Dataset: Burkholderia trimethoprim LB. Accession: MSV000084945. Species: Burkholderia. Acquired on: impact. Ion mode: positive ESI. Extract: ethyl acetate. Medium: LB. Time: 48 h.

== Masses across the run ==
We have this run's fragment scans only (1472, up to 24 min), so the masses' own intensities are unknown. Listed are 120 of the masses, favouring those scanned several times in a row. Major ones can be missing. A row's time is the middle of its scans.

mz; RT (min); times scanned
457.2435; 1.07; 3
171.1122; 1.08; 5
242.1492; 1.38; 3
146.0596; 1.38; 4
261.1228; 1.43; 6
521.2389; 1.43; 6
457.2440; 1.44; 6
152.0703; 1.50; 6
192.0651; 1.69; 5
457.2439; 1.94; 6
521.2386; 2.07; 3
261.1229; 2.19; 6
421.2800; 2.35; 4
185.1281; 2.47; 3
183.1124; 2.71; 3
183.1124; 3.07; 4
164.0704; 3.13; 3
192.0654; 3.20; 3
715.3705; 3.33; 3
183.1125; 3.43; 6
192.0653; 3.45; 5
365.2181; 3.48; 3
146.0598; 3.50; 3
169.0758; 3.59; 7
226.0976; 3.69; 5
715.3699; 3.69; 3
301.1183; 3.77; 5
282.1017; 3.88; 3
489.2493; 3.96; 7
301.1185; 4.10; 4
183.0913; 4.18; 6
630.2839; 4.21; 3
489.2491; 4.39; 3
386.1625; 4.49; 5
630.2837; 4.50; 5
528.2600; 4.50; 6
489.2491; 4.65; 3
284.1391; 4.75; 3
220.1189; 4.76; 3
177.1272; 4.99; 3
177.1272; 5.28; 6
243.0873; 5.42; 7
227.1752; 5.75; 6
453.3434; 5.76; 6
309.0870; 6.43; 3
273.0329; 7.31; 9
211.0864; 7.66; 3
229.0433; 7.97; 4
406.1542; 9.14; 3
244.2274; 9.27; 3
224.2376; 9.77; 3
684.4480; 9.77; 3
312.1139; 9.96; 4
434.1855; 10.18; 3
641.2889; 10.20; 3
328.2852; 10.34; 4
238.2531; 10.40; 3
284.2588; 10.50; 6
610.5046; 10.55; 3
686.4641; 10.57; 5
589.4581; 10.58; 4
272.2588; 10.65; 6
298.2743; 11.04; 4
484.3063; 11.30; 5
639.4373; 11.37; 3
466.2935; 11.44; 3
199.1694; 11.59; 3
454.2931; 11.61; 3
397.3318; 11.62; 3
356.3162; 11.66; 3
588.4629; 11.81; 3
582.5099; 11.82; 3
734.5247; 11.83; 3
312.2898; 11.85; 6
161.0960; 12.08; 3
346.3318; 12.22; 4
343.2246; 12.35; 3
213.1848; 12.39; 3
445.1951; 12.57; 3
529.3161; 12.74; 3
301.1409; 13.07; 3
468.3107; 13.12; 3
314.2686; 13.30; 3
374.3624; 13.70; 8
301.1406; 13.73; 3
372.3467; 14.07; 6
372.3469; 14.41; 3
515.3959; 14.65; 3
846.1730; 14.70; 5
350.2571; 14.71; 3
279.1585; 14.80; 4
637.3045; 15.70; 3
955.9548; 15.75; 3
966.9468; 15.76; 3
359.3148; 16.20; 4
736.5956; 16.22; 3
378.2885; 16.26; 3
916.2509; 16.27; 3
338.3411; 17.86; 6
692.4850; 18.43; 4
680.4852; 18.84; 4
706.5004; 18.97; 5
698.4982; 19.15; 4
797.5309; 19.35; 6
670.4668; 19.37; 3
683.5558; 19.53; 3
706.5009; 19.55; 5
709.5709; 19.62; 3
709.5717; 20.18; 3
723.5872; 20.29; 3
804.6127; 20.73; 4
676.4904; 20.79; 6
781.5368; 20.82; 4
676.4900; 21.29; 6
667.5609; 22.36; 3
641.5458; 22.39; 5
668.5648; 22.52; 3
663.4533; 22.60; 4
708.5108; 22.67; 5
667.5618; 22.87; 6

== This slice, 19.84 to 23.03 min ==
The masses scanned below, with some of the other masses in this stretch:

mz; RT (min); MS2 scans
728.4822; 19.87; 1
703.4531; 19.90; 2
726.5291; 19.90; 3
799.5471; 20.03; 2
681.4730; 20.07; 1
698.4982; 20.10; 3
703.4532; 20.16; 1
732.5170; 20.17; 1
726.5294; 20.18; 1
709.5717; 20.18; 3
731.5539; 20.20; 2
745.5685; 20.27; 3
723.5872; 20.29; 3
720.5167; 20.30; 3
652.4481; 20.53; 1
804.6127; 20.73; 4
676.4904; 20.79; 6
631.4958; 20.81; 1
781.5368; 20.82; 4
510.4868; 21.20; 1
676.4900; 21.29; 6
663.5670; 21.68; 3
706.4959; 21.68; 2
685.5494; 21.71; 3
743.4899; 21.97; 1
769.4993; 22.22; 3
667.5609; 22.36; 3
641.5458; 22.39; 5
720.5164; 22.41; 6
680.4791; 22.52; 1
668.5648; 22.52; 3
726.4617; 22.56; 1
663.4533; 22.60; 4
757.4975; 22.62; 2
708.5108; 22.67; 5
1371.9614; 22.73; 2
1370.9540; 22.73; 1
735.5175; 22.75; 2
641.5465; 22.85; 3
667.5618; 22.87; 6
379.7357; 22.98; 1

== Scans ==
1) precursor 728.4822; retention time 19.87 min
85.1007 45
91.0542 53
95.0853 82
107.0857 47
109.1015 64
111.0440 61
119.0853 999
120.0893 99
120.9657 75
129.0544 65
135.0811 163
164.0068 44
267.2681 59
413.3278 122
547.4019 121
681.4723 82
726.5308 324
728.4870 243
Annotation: A weak lead: PE 32:1;O, C37H72NO9P, [M+Na]+. (p = 0.73).
Peaks: 85.1007: C6H13+; 91.0542: C7H7+; 95.0853: C7H11+; 107.0857: C8H11+; 109.1015: C8H13+; 111.0440: C6H7O2+; 119.0853: C9H11+; 129.0544: C6H9O3+; 135.0811: C9H11O+; 267.2681: C18H35O+; 728.4870: C37H72NNaO9P+ (precursor)

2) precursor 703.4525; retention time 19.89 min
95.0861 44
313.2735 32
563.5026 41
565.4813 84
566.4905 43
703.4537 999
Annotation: Tentative composition C42H64NaO7+. This ion alone may not settle the call.

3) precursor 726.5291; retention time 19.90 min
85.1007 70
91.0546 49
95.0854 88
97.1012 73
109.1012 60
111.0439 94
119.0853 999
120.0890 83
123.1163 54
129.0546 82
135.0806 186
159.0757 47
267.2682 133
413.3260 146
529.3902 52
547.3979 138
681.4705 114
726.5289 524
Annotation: Neutral losses: C2H7N to 681.4705. Ranked ion formulas (unconfirmed): C44H72NO7+ 0.51. If right, neutral C44H71NO7, [M+H]+. If C44H72NO7+: fragments: 681.4705 C42H65O7+, 547.3979 C33H55O6+, 529.3902 C33H53O5+, 413.3260 C24H45O5+, 267.2682 C18H35O+, 135.0806 C9H11O+, 129.0546 C6H9O3+, 123.1163 C9H15+, 119.0853 C9H11+, 111.0439 C6H7O2+, 109.1012 C8H13+, 97.1012 C7H13+, 95.0854 C7H11+, 91.0546 C7H7+, 85.1007 C6H13+. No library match.

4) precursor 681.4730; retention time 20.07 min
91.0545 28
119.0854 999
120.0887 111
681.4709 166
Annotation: Tentative composition C42H65O7+. This ion alone may not settle the call. (p = 0.67).
Peaks: 119.0854: C9H11+; 681.4709: C42H65O7+ (precursor)

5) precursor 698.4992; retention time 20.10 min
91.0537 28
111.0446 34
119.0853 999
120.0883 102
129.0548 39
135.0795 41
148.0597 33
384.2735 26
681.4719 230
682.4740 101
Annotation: Likely formula C42H64O7 ([M+NH4]+, ion C42H68NO7+). (p = 0.72).
Peaks: 119.0853: C9H11+; 135.0795: C9H11O+; 681.4719: C42H65O7+ loss of NH3
Structure candidates for C42H64O7 [M+NH4]+, most likely first: 33% CCCCCCCCCCCCCCCCCC(=O)OCC(O)C1OC(c2ccc(C)c(C)c2)OC2COC(c3ccc(C)c(C)c3)OC21; 67% none of these

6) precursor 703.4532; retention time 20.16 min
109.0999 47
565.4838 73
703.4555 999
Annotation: Appears at about the same time as scan 5, and the two masses fit one molecule, C42H64O7, as [M+NH4]+ there and [M+Na]+ here. That would make the ion C42H64NaO7+.

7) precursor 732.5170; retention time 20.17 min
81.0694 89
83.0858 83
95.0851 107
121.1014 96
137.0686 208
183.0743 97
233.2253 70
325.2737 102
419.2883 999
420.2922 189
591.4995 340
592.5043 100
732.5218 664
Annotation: Neutral losses: C2H8NO4P to 591.4995. Low-mass fragments fit 121.1014 C9H13+, 95.0851 C7H11+, 83.0858 C6H11+, 81.0694 C6H9+. Ranked ion formulas (unconfirmed): C39H75NO9P+ 0.40. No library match.

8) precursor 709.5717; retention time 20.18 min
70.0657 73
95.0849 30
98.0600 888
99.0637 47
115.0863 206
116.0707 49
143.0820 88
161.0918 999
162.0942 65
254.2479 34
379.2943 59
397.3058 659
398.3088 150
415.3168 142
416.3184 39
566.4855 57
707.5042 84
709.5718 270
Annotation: Low-mass fragments fit 115.0863 C5H11N2O+, 70.0657 C4H8N+. Formula: undetermined. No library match.

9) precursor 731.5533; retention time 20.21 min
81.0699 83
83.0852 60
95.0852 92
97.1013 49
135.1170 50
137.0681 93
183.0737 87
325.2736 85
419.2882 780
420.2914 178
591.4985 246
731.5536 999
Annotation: Low-mass fragments fit 135.1170 C10H15+, 97.1013 C7H13+, 95.0852 C7H11+, 83.0852 C6H11+, 81.0699 C6H9+. Formula: undetermined. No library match.

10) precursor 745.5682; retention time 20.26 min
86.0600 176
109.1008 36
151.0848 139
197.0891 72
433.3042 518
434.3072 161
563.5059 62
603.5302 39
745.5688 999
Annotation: Low-mass fragments fit 109.1008 C8H13+, 86.0600 C4H8NO+. Formula: undetermined. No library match.

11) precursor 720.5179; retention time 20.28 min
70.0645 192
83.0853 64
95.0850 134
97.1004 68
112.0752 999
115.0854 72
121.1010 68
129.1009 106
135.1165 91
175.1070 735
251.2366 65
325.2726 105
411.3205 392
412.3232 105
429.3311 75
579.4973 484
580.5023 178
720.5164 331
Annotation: A weak lead: PE 33:1;O, C38H74NO9P, [M+H]+. A better scan would help confirm this. (p = 0.78).
Peaks: 70.0645: C4H8N+; 83.0853: C6H11+; 95.0850: C7H11+; 97.1004: C7H13+; 112.0752: C6H10NO+; 121.1010: C9H13+; 135.1165: C10H15+; 251.2366: C17H31O+; 325.2726: C20H37O3+; 411.3205: C21H48O5P+; 579.4973: C36H67O5+; 720.5164: C38H75NO9P+ (precursor)

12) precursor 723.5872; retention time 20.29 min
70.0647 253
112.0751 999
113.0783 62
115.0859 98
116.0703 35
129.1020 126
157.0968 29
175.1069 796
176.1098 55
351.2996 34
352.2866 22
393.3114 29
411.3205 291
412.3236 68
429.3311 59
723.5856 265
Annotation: Tentative composition C42H79N2O7+. (p = 0.66).
Peaks: 70.0647: C4H8N+; 112.0751: C6H10NO+; 115.0859: C5H11N2O+; 129.1020: C6H13N2O+; 175.1069: C7H15N2O3+; 411.3205: C23H43N2O4+; 429.3311: C23H45N2O5+; 723.5856: C42H79N2O7+ (precursor)

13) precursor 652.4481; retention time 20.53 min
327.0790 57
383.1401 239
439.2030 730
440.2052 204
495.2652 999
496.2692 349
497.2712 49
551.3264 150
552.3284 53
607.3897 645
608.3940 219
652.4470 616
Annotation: Neutral losses: C2H7N to 607.3897. Ranked ion formulas (unconfirmed): C33H68NO7P2+ 0.10. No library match.

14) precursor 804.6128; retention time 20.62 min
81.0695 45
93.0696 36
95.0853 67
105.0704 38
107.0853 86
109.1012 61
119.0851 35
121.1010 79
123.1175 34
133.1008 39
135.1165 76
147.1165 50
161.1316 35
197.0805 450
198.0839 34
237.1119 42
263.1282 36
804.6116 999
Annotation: Low-mass fragments fit 147.1165 C11H15+, 135.1165 C10H15+, 133.1008 C10H13+, 123.1175 C9H15+, 121.1010 C9H13+, 119.0851 C9H11+, 109.1012 C8H13+, 107.0853 C8H11+, 105.0704 C8H9+, 95.0853 C7H11+, 93.0696 C7H9+, 81.0695 C6H9+. Formula: undetermined. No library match.

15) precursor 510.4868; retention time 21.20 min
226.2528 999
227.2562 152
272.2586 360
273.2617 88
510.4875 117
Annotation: Likely 2-(hexadecanoylamino)hexadecanoic acid, CCCCCCCCCCCCCCCC(=O)NC(CCCCCCCCCCCCCC)C(=O)O or a close isomer (C32H63NO3, [M+H]+). (p = 0.79).
Peaks: 226.2528: C15H32N+; 272.2586: C16H34NO2+; 510.4875: C32H64NO3+ (precursor)

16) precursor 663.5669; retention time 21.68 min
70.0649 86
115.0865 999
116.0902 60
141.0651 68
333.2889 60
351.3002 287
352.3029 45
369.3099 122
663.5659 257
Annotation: Likely formula C40H74N2O5 ([M+H]+, ion C40H75N2O5+). (p = 0.89).
Peaks: 70.0649: C4H8N+; 115.0865: C5H11N2O+; 141.0651: C6H9N2O2+; 333.2889: C21H37N2O+; 351.3002: C21H39N2O2+; 369.3099: C21H41N2O3+; 663.5659: C40H75N2O5+ (precursor)
Structure candidates for C40H74N2O5 [M+H]+, most likely first: 21% Cepaciamide A, CCCCCCCCCCCCCC(CC(=O)NC1CCCNC1=O)OC(=O)C(O)CCC1CC1CCCCCCCCCCCC; 6% CCCCCCCCCCCCCC(CC(=O)NC1CCCNC1=O)OC(=O)C(O)CCCCCCCCC1CC1CCCCCC; 73% none of these

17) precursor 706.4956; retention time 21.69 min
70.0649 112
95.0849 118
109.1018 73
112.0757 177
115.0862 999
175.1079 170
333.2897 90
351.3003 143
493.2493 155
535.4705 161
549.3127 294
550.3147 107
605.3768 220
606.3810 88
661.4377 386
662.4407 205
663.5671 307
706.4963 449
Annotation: Tentative composition C37H73NO9P+. A better scan would help confirm this.

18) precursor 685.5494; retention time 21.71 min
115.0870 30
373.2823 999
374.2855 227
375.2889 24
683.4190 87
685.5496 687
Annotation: Elutes with scan 16, and together they fit one molecule, C40H74N2O5, as [M+H]+ there and [M+Na]+ here. The ion is then C40H74N2NaO5+.
Structure candidates for C40H74N2O5 [M+Na]+, most likely first: 16% Cepaciamide A, CCCCCCCCCCCCCC(CC(=O)NC1CCCNC1=O)OC(=O)C(O)CCC1CC1CCCCCCCCCCCC; 11% CCCCCCCCCCCCCC(CC(=O)NC1CCCNC1=O)OC(=O)C(O)CCCCCCCCC1CC1CCCCCC; 73% none of these

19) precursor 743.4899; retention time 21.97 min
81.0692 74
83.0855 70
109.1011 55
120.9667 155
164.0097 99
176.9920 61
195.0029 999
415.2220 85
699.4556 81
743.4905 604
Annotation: Low-mass fragments fit 109.1011 C8H13+, 83.0855 C6H11+, 81.0692 C6H9+. Formula: undetermined. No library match.

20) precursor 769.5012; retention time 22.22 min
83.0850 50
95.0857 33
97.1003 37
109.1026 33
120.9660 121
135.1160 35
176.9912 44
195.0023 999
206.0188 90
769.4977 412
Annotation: Likely formula C40H75O10P ([M+Na]+, ion C40H75NaO10P+). A better scan would help confirm this. (p = 0.74).
Peaks: 83.0850: C6H11+; 176.9912: C3H7NaO5P+; 195.0023: C3H9NaO6P+; 769.4977: C40H75NaO10P+ (precursor)

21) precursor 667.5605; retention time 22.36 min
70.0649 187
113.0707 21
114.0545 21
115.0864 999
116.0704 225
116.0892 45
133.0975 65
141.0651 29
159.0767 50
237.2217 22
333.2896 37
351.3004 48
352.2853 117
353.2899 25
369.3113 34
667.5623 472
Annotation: Likely formula C39H74N2O6 ([M+H]+, ion C39H75N2O6+). (p = 0.88).
Peaks: 70.0649: C4H8N+; 115.0864: C5H11N2O+; 116.0704: C5H10NO2+; 133.0975: C5H13N2O2+; 159.0767: C6H11N2O3+; 351.3004: C21H39N2O2+; 352.2853: C21H38NO3+; 667.5623: C39H75N2O6+ (precursor)
Structure candidates for C39H74N2O6 [M+H]+, most likely first: 11% CCCCCCC=CCCCCCCCC(O)CC(=O)OC(CCCCCCCCCCCCC)CC(=O)NC(CCCN)C(=O)O (in silico); 89% none of these

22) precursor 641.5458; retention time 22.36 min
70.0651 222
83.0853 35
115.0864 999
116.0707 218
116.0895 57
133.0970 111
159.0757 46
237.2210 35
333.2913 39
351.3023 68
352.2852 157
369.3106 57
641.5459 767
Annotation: Likely formula C37H72N2O6 ([M+H]+, ion C37H73N2O6+). (p = 0.84).
Peaks: 70.0651: C4H8N+; 115.0864: C5H11N2O+; 116.0707: C5H10NO2+; 133.0970: C5H13N2O2+; 159.0757: C6H11N2O3+; 352.2852: C21H38NO3+; 369.3106: C21H41N2O3+; 641.5459: C37H73N2O6+ (precursor)

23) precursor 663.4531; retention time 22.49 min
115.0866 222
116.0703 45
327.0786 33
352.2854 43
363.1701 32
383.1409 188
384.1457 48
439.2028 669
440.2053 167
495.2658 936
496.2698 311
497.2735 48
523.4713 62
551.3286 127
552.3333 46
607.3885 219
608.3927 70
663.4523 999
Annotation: [M+H]+ of C42H63O4P. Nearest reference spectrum Tris(2,4-di-tert-butylphenyl)phosphate, CC(C)(C)c1ccc(OP(=O)(Oc2ccc(C(C)(C)C)cc2C(C)(C)C)Oc2ccc(C(C)(C)C)cc2C(C)(C)C)c(C(C)(C)C)c1; the fit is partial, so an isomer is as likely.
Peaks: 383.1409: C22H24O4P+; 439.2028: C26H32O4P+; 495.2658: C30H40O4P+; 551.3286: C34H48O4P+; 607.3885: C38H56O4P+ loss of C4H8; 663.4523: C42H64O4P+ (precursor)

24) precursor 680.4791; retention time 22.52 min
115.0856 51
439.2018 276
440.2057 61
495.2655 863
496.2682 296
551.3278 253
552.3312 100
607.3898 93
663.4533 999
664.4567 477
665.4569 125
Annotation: Elutes with scan 23, and together they fit one molecule, C42H63O4P, as [M+H]+ there and [M+NH4]+ here. [M+NH4]+ of C42H63O4P; best candidate, uncertain: Tris(2,4-di-tert-butylphenyl)phosphate, CC(C)(C)c1ccc(OP(=O)(Oc2ccc(C(C)(C)C)cc2C(C)(C)C)Oc2ccc(C(C)(C)C)cc2C(C)(C)C)c(C(C)(C)C)c1. (p = 0.64). Likely class: Organic phosphoric acids and derivatives.
Peaks: 439.2018: C26H32O4P+; 495.2655: C30H40O4P+; 551.3278: C34H48O4P+; 607.3898: C38H56O4P+ loss of C4H11N; 663.4533: C42H64O4P+ loss of NH3
Structure candidates for C42H63O4P [M+NH4]+, most likely first: 64% Tris(2,4-di-tert-butylphenyl)phosphate, CC(C)(C)c1ccc(OP(=O)(Oc2ccc(C(C)(C)C)cc2C(C)(C)C)Oc2ccc(C(C)(C)C)cc2C(C)(C)C)c(C(C)(C)C)c1; 36% none of these

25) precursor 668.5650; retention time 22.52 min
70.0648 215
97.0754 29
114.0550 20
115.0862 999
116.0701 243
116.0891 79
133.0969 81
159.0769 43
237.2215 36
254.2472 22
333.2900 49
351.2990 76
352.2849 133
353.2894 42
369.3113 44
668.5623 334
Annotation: Likely formula C39H74N2O6 ([M+H]+, ion C39H75N2O6+). The selected precursor is its M+1 isotope peak. (p = 0.81)

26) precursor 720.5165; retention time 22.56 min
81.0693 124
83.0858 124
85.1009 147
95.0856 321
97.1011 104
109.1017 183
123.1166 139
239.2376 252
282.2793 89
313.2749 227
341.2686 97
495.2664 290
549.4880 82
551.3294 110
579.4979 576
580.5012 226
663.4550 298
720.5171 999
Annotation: Tentatively CCCCCCCCCCCCCCC(=O)OCC(COP(=O)(O)OCCNC(=O)CC)OC(=O)CCCCCCCCCCCCCC or a related isomer (C38H74NO9P, [M+H]+). (p = 0.52). Likely class: Glycerophospholipids.
Peaks: 81.0693: C6H9+; 83.0858: C6H11+; 85.1009: C6H13+; 95.0856: C7H11+; 97.1011: C7H13+; 109.1017: C8H13+; 123.1166: C9H15+; 239.2376: C16H31O+; 282.2793: C18H36NO+; 313.2749: C19H37O3+; 341.2686: C20H37O4+; 549.4880: C35H65O4+; 579.4979: C36H67O5+; 663.4550: C35H68O9P+ loss of C3H7N; 720.5171: C38H75NO9P+ (precursor)

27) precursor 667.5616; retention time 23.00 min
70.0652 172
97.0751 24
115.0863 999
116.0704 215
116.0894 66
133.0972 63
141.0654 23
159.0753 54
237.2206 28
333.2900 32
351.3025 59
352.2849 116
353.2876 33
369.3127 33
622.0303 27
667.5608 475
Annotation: Likely formula C39H74N2O6 ([M+H]+, ion C39H75N2O6+). (p = 0.88).
Peaks: 70.0652: C4H8N+; 115.0863: C5H11N2O+; 116.0704: C5H10NO2+; 133.0972: C5H13N2O2+; 159.0753: C6H11N2O3+; 352.2849: C21H38NO3+; 667.5608: C39H75N2O6+ (precursor)
Structure candidates for C39H74N2O6 [M+H]+, most likely first: 11% CCCCCCC=CCCCCCCCC(O)CC(=O)OC(CCCCCCCCCCCCC)CC(=O)NC(CCCN)C(=O)O (in silico); 89% none of these

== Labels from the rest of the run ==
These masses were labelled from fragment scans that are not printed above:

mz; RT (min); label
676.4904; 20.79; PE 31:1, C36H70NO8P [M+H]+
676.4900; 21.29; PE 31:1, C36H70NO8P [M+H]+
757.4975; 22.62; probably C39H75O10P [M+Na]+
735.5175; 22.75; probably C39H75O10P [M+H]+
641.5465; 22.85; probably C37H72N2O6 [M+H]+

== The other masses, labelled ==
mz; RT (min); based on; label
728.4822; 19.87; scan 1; tentatively PE 32:1;O, C37H72NO9P [M+Na]+
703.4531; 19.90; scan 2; tentatively C42H64NaO7+
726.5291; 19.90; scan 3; unknown
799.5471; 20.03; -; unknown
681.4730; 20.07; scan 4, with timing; probably [M+H]+ of the molecule that gives 698.4982 (C42H64O7)
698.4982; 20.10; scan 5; probably C42H64O7 [M+NH4]+
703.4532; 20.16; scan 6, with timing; probably [M+Na]+ of the molecule that gives 698.4982 (C42H64O7)
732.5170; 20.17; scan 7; unknown
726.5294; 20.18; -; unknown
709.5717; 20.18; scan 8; unknown
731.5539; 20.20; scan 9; unknown
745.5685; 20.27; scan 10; unknown
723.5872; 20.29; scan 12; tentatively C42H79N2O7+
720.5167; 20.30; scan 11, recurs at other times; tentatively PE 33:1;O, C38H74NO9P [M+H]+ (perhaps background, or a peak's tail)
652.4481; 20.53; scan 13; unknown
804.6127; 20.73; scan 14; unknown
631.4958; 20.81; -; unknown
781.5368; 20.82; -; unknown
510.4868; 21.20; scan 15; likely 2-(hexadecanoylamino)hexadecanoic acid or an isomer, C32H63NO3 [M+H]+
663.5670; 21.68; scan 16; probably C40H74N2O5 [M+H]+
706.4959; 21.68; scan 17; tentatively C37H73NO9P+
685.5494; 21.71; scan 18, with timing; probably [M+Na]+ of the molecule that gives 663.5670 (C40H74N2O5)
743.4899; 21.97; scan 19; unknown
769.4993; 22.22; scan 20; probably C40H75O10P [M+Na]+
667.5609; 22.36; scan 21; probably C39H74N2O6 [M+H]+
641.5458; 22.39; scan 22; probably C37H72N2O6 [M+H]+
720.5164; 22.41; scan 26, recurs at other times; tentatively CCCCCCCCCCCCCCC(=O)OCC(COP(=O)(O)OCCNC(=O)CC)OC(=O)CCCCCCCCCCCCCC or an isomer, C38H74NO9P [M+H]+ (perhaps background, or a peak's tail)
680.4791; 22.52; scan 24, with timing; probably [M+NH4]+ of the molecule that gives 663.4533 (tentatively Tris(2,4-di-tert-butylphenyl)phosphate or an isomer), usually a lab contaminant
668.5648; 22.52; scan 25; perhaps an isotope peak of C39H75N2O6+
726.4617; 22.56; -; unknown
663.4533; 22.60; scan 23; tentatively Tris(2,4-di-tert-butylphenyl)phosphate or an isomer, C42H63O4P [M+H]+, usually a lab contaminant
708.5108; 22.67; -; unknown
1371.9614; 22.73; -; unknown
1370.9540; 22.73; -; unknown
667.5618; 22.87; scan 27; probably C39H74N2O6 [M+H]+
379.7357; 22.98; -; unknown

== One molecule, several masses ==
- At 20.10 min, 3 masses probably come from one molecule, C42H64O7: 698.4982 [M+NH4]+, 681.4730 [M+H]+ and 703.4532 [M+Na]+.
- At 21.68 min, 2 masses probably come from one molecule, C40H74N2O5: 663.5670 [M+H]+ and 685.5494 [M+Na]+.
- At 22.60 min, 2 masses probably come from one molecule, tentatively Tris(2,4-di-tert-butylphenyl)phosphate or an isomer (C42H63O4P), usually a lab contaminant: 663.4533 [M+H]+ and 680.4791 [M+NH4]+.